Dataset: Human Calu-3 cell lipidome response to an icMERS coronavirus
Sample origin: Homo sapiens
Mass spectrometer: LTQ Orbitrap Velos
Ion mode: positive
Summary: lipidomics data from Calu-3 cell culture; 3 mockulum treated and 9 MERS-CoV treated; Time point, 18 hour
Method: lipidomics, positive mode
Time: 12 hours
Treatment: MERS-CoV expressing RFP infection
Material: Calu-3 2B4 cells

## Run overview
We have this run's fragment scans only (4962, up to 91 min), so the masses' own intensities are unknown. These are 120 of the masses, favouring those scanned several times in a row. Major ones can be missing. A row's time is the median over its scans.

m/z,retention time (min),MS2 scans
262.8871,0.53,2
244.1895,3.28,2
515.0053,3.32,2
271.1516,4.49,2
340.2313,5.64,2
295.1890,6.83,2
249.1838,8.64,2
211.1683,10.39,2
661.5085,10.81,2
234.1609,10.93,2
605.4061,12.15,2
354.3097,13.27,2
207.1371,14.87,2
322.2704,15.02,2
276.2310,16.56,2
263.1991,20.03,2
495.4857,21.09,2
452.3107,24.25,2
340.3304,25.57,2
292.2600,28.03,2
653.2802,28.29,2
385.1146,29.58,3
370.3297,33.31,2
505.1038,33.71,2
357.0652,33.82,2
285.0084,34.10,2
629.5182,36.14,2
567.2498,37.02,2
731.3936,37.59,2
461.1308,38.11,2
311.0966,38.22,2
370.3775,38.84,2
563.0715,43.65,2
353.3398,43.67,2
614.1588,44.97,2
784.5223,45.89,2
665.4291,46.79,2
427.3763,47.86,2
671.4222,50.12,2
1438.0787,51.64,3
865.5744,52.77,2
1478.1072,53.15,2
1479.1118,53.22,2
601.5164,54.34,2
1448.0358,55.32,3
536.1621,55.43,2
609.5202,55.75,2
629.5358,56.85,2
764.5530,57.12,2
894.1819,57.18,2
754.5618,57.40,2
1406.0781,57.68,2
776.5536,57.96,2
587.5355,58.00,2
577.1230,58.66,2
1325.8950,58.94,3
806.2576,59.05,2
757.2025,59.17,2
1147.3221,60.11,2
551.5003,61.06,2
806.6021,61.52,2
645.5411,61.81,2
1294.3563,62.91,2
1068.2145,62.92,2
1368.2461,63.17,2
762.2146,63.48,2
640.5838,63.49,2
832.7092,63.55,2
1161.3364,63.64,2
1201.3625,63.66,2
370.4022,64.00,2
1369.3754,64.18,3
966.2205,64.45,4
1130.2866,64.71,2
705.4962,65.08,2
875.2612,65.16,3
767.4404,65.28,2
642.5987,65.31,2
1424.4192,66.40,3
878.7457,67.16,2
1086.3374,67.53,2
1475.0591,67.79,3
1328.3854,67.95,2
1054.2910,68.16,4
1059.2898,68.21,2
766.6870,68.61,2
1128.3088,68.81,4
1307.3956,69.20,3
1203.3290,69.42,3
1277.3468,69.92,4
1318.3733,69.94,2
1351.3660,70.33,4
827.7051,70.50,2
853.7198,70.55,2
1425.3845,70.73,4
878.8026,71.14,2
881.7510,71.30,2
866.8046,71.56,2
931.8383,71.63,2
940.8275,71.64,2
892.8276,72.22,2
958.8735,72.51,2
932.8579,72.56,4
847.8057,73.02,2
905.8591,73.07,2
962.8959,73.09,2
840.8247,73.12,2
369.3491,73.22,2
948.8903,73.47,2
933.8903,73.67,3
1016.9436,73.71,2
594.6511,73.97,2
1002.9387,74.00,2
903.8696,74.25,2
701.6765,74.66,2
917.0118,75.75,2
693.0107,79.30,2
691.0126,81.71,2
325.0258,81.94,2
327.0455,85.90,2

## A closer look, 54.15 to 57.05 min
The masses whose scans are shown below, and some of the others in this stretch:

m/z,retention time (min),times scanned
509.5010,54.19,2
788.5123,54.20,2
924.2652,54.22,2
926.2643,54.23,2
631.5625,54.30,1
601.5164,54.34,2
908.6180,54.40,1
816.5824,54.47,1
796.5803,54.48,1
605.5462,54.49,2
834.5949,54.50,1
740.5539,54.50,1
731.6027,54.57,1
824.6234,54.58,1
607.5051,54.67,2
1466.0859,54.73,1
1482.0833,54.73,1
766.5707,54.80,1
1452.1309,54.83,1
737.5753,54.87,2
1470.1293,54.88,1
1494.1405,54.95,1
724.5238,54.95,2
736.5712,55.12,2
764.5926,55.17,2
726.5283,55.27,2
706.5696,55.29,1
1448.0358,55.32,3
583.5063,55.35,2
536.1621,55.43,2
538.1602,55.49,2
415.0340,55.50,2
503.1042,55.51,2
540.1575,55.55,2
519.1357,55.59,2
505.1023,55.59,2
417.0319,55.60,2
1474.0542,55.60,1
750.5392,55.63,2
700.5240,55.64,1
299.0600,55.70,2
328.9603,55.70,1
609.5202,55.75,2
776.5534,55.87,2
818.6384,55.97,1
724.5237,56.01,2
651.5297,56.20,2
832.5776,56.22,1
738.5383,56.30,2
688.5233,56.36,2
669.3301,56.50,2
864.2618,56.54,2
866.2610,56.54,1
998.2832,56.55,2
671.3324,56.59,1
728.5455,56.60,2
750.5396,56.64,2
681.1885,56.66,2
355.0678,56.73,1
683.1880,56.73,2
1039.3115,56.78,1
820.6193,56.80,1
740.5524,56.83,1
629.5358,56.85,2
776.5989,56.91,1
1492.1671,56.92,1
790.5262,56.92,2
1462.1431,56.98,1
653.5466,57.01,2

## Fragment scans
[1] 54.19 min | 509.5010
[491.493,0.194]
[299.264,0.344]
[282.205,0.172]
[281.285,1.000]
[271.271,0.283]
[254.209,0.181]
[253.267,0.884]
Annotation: Composition C32H65N2O2+; not identified further. A better scan would help confirm this. Much of the strong signal is not assigned to this ion.

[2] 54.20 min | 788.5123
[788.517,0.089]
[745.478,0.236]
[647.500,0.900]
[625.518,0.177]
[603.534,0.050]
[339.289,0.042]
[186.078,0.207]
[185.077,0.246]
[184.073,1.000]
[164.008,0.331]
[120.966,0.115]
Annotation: Ion formula probably C43H76NNaO8P+. Confidence 0.84.
Peak assignments:
- 164.008: C2H8NNaO4P+
- 339.289: C21H39O3+
- 625.518: C41H69O4+
- 745.478: C41H71NaO8P+
- 788.517: C43H76NNaO8P+ precursor

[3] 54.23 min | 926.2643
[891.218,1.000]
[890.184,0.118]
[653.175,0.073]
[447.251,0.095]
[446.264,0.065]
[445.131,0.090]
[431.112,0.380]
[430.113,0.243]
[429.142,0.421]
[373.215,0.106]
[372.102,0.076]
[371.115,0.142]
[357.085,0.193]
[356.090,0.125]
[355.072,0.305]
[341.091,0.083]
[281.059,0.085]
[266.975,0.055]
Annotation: Likely siloxane background ion. A better scan would help confirm this. Confidence 0.93.

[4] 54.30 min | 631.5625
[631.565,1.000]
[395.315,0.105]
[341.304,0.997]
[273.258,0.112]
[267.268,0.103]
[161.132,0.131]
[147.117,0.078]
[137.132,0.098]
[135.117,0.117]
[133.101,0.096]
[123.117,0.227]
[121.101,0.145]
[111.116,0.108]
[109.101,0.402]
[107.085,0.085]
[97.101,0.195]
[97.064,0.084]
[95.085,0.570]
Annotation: Ion C41H75O4+, likely [M+H-H2O]+ of C41H76O5; structure open. Confidence 0.91. Class: Glycerolipids.
Peak assignments:
- 95.085: C7H11+
- 97.064: C6H9O+
- 97.101: C7H13+
- 107.085: C8H11+
- 109.101: C8H13+
- 111.116: C8H15+
- 121.101: C9H13+
- 123.117: C9H15+
- 133.101: C10H13+
- 135.117: C10H15+
- 137.132: C10H17+
- 147.117: C11H15+
- 161.132: C12H17+
- 267.268: C18H35O+
- 273.258: C20H33+
- 341.304: C21H41O3+
- 395.315: C24H43O4+
- 631.565: C41H75O4+ precursor

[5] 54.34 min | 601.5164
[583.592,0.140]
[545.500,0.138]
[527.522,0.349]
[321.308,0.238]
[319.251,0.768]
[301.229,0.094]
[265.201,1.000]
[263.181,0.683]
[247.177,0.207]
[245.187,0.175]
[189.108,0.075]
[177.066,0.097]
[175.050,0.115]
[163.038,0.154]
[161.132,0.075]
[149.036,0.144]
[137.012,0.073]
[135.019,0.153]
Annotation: Ion formula probably C39H69O4+. A better scan would help confirm this.

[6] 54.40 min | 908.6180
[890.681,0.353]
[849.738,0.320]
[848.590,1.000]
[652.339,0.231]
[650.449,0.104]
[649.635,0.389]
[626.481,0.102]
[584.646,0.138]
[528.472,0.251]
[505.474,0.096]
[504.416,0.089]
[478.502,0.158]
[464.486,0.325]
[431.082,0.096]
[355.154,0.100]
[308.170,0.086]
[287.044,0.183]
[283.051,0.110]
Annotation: Ion formula probably C47H91NO13P+. A better scan would help confirm this.

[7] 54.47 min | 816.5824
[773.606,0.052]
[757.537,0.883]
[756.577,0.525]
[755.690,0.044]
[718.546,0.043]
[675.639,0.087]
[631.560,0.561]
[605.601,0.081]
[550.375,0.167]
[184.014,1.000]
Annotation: Likely the lipid PC O-38:5 (C46H84NO7P, [M+Na]+). This ion alone may not settle the call. Confidence 0.81.
Peak assignments:
- 184.014: C5H8NNaO3P+
- 605.601: C44H77+
- 631.560: C39H76NaO4+
- 757.537: C43H77NNaO6P+•

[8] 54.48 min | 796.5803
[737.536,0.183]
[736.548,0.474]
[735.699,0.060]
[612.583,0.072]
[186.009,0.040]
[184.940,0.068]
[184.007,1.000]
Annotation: Ion formula probably C45H83NO8P+.
Peak assignments:
- 737.536: C42H76NO7P+•

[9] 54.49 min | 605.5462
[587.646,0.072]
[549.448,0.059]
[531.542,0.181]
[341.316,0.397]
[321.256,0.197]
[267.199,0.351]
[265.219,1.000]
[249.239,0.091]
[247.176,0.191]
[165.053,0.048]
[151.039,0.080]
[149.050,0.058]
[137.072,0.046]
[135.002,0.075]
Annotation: Composition C39H73O4+; not identified further. A better scan would help confirm this.

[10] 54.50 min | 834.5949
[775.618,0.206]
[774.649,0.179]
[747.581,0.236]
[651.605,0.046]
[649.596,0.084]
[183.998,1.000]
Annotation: Ion formula probably C48H85NO8P+. A better scan would help confirm this. Much of the strong signal is not assigned to this ion.

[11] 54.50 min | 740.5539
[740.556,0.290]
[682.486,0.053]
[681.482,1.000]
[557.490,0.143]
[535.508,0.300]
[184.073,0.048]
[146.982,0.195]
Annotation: Tentatively the lipid PC O-32:1 (C40H80NO7P, [M+Na]+). Confidence 0.55.
Peak assignments:
- 146.982: C2H5NaO4P+
- 535.508: C35H67O3+
- 681.482: C37H71NaO7P+
- 740.556: C40H80NNaO7P+ precursor

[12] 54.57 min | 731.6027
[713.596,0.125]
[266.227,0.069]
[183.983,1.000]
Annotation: Composition C41H84N2O6P+; not identified further. A better scan would help confirm this. Much of the strong signal is not assigned to this ion.

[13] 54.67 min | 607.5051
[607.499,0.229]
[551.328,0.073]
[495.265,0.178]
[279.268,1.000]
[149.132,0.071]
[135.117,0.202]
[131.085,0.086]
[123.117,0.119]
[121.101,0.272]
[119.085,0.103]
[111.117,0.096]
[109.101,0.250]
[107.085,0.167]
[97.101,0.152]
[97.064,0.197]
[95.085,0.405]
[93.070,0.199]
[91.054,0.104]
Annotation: Ion formula probably C41H67O3+.
Peak assignments:
- 91.054: C7H7+
- 93.070: C7H9+
- 95.085: C7H11+
- 97.064: C6H9O+
- 97.101: C7H13+
- 107.085: C8H11+
- 109.101: C8H13+
- 111.117: C8H15+
- 119.085: C9H11+
- 121.101: C9H13+
- 123.117: C9H15+
- 131.085: C10H11+
- 135.117: C10H15+
- 149.132: C11H17+
- 279.268: C19H35O+

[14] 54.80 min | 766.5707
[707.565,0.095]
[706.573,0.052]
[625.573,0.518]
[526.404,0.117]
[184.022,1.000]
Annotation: Ion formula probably C44H81NO7P+. A better scan would help confirm this. Much of the strong signal is not assigned to this ion.

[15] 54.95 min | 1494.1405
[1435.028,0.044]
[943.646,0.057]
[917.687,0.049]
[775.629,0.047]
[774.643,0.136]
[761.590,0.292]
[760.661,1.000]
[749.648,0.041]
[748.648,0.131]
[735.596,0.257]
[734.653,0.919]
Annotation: Ion formula probably C80H164N2NaO16P2+. This ion alone may not settle the call. Much of the strong signal is not assigned to this ion.

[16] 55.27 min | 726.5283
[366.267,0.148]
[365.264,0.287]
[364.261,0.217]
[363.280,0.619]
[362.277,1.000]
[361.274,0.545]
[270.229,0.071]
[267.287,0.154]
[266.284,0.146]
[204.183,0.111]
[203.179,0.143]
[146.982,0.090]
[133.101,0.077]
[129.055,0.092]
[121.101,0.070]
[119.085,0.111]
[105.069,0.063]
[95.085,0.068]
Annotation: Ion formula probably C41H75NO7P+. The selected precursor is its M+2 isotope peak. Confidence 0.53.

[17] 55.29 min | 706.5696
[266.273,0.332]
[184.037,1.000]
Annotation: Tentatively the lipid PC O-31:0 (C39H80NO7P, [M+H]+). A better scan would help confirm this. Confidence 0.67.
Peak assignments:
- 184.037: C4H11NO5P+

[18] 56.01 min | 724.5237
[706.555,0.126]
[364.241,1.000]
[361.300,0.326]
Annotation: Ion formula probably C41H75NO7P+. Confidence 0.79. Class: Glycerophospholipids. A better scan would help confirm this.

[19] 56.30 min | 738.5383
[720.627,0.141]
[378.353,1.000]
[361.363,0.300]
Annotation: Composition C42H77NO7P+; not identified further. A better scan would help confirm this.

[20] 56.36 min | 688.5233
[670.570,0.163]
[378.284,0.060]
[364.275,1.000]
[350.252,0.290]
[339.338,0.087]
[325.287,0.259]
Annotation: Ion formula probably C38H75NO7P+. Confidence 0.51.

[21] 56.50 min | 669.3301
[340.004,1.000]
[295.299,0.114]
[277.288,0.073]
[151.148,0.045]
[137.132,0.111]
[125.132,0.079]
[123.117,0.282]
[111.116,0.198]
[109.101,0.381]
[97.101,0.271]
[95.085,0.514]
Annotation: Small ions: 137.132 C10H17+, 125.132 C9H17+, 123.117 C9H15+, 111.116 C8H15+, 109.101 C8H13+, 97.101 C7H13+, 95.085 C7H11+.

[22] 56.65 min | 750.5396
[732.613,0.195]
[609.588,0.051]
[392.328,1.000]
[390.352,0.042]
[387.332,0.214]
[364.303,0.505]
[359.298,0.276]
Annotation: Ion formula probably C43H77NO7P+. A better scan would help confirm this.

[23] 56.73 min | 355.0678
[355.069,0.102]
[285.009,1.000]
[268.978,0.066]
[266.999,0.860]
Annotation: Likely siloxane background ion. Confidence 0.95.

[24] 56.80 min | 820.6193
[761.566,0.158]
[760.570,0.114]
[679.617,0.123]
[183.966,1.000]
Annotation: Ion formula probably C48H87NO7P+.

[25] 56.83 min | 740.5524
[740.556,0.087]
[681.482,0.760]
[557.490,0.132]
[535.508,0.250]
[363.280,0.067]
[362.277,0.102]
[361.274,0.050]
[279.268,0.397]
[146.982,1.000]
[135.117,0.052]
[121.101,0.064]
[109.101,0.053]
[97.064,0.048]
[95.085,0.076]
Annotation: Ion C40H80NNaO7P+, likely [M+Na]+ of C40H80NO7P; structure open. Confidence 0.88. Class: Glycerophospholipids.
Peak assignments:
- 95.085: C7H11+
- 97.064: C6H9O+
- 109.101: C8H13+
- 121.101: C9H13+
- 135.117: C10H15+
- 146.982: C2H5NaO4P+
- 279.268: C19H35O+
- 361.274: C23H37O3+
- 535.508: C35H67O3+
- 681.482: C37H71NaO7P+
- 740.556: C40H80NNaO7P+ precursor

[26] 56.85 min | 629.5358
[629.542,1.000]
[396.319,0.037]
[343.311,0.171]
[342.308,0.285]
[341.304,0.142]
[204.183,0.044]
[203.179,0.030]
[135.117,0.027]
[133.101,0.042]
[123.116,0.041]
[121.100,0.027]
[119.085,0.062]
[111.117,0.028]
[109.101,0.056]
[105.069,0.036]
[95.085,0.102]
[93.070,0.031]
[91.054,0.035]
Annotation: Small ions: 135.117 C10H15+, 133.101 C10H13+, 123.116 C9H15+, 119.085 C9H11+, 111.117 C8H15+, 109.101 C8H13+, 105.069 C8H9+, 95.085 C7H11+, 93.070 C7H9+, 91.054 C7H7+.

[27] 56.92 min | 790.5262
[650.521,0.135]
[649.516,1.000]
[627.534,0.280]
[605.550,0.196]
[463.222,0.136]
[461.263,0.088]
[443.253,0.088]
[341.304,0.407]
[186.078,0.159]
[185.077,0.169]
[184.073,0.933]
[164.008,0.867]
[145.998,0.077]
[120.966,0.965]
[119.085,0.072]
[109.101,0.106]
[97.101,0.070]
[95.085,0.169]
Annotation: Small ions: 119.085 C9H11+, 109.101 C8H13+, 97.101 C7H13+, 95.085 C7H11+.

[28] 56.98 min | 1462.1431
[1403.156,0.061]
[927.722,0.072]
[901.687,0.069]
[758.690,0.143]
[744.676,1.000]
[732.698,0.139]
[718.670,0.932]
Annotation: Ion formula probably C80H164N2NaO14P2+. This ion alone may not settle the call. Much of the strong signal is not assigned to this ion.

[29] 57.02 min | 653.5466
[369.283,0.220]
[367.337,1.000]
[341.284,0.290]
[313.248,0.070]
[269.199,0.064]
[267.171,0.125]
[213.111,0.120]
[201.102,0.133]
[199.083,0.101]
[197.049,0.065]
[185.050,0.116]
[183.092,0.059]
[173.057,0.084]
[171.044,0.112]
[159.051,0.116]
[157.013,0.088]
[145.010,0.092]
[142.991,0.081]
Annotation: Composition C43H73O4+; not identified further. Confidence 0.96. Class: Glycerolipids. A better scan would help confirm this.
Peak assignments:
- 171.044: C11H7O2+
- 341.284: C24H37O+
- 367.337: C27H43+

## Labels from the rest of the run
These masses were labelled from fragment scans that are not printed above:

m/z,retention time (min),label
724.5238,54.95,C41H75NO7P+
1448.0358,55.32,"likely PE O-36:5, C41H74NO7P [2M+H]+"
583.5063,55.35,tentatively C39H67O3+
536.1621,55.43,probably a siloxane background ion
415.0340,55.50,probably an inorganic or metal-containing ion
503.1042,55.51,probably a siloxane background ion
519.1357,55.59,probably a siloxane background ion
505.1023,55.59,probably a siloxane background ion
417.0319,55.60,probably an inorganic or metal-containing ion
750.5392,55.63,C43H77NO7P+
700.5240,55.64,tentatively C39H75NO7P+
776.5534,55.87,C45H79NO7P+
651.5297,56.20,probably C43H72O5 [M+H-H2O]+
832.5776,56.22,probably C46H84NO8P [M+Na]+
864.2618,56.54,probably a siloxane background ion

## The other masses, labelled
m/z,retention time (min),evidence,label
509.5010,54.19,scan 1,probably C32H65N2O2+ (the spectrum may be mixed)
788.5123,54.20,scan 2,tentatively C43H76NNaO8P+
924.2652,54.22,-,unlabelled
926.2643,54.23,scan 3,probably a siloxane background ion
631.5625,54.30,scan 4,probably C41H76O5 [M+H-H2O]+
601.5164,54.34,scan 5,tentatively C39H69O4+
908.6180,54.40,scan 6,tentatively C47H91NO13P+
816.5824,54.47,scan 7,"likely PC O-38:5, C46H84NO7P [M+Na]+"
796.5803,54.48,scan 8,tentatively C45H83NO8P+
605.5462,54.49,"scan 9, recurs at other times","probably C39H73O4+ (perhaps background, or a peak's tail)"
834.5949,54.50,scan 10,tentatively C48H85NO8P+ (the spectrum may be mixed)
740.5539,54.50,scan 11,"tentatively PC O-32:1, C40H80NO7P [M+Na]+"
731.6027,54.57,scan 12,probably C41H84N2O6P+ (the spectrum may be mixed)
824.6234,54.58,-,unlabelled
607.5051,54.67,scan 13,tentatively C41H67O3+
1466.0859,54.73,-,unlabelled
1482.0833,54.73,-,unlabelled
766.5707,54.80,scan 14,tentatively C44H81NO7P+ (the spectrum may be mixed)
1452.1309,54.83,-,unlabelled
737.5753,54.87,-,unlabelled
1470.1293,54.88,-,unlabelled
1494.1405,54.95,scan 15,tentatively C80H164N2NaO16P2+ (the spectrum may be mixed)
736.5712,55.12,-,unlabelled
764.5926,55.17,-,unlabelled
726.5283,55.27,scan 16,perhaps an isotope peak of C41H75NO7P+
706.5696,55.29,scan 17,"tentatively PC O-31:0, C39H80NO7P [M+H]+"
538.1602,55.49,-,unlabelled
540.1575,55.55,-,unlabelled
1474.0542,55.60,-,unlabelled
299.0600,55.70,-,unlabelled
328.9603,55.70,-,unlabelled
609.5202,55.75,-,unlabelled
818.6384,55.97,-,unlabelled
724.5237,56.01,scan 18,tentatively C41H75NO7P+
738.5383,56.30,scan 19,probably C42H77NO7P+
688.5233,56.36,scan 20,tentatively C38H75NO7P+
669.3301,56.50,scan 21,unlabelled
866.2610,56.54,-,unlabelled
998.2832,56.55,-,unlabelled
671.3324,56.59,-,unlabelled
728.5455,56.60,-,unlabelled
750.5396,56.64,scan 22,tentatively C43H77NO7P+
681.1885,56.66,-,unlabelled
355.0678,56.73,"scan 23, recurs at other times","probably a siloxane background ion (perhaps background, or a peak's tail)"
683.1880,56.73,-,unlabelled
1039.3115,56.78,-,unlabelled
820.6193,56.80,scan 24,tentatively C48H87NO7P+
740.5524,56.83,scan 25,probably C40H80NO7P [M+Na]+
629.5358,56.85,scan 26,unlabelled
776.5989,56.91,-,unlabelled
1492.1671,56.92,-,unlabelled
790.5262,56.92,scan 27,unlabelled
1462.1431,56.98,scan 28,tentatively C80H164N2NaO14P2+ (the spectrum may be mixed)
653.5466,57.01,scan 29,probably C43H73O4+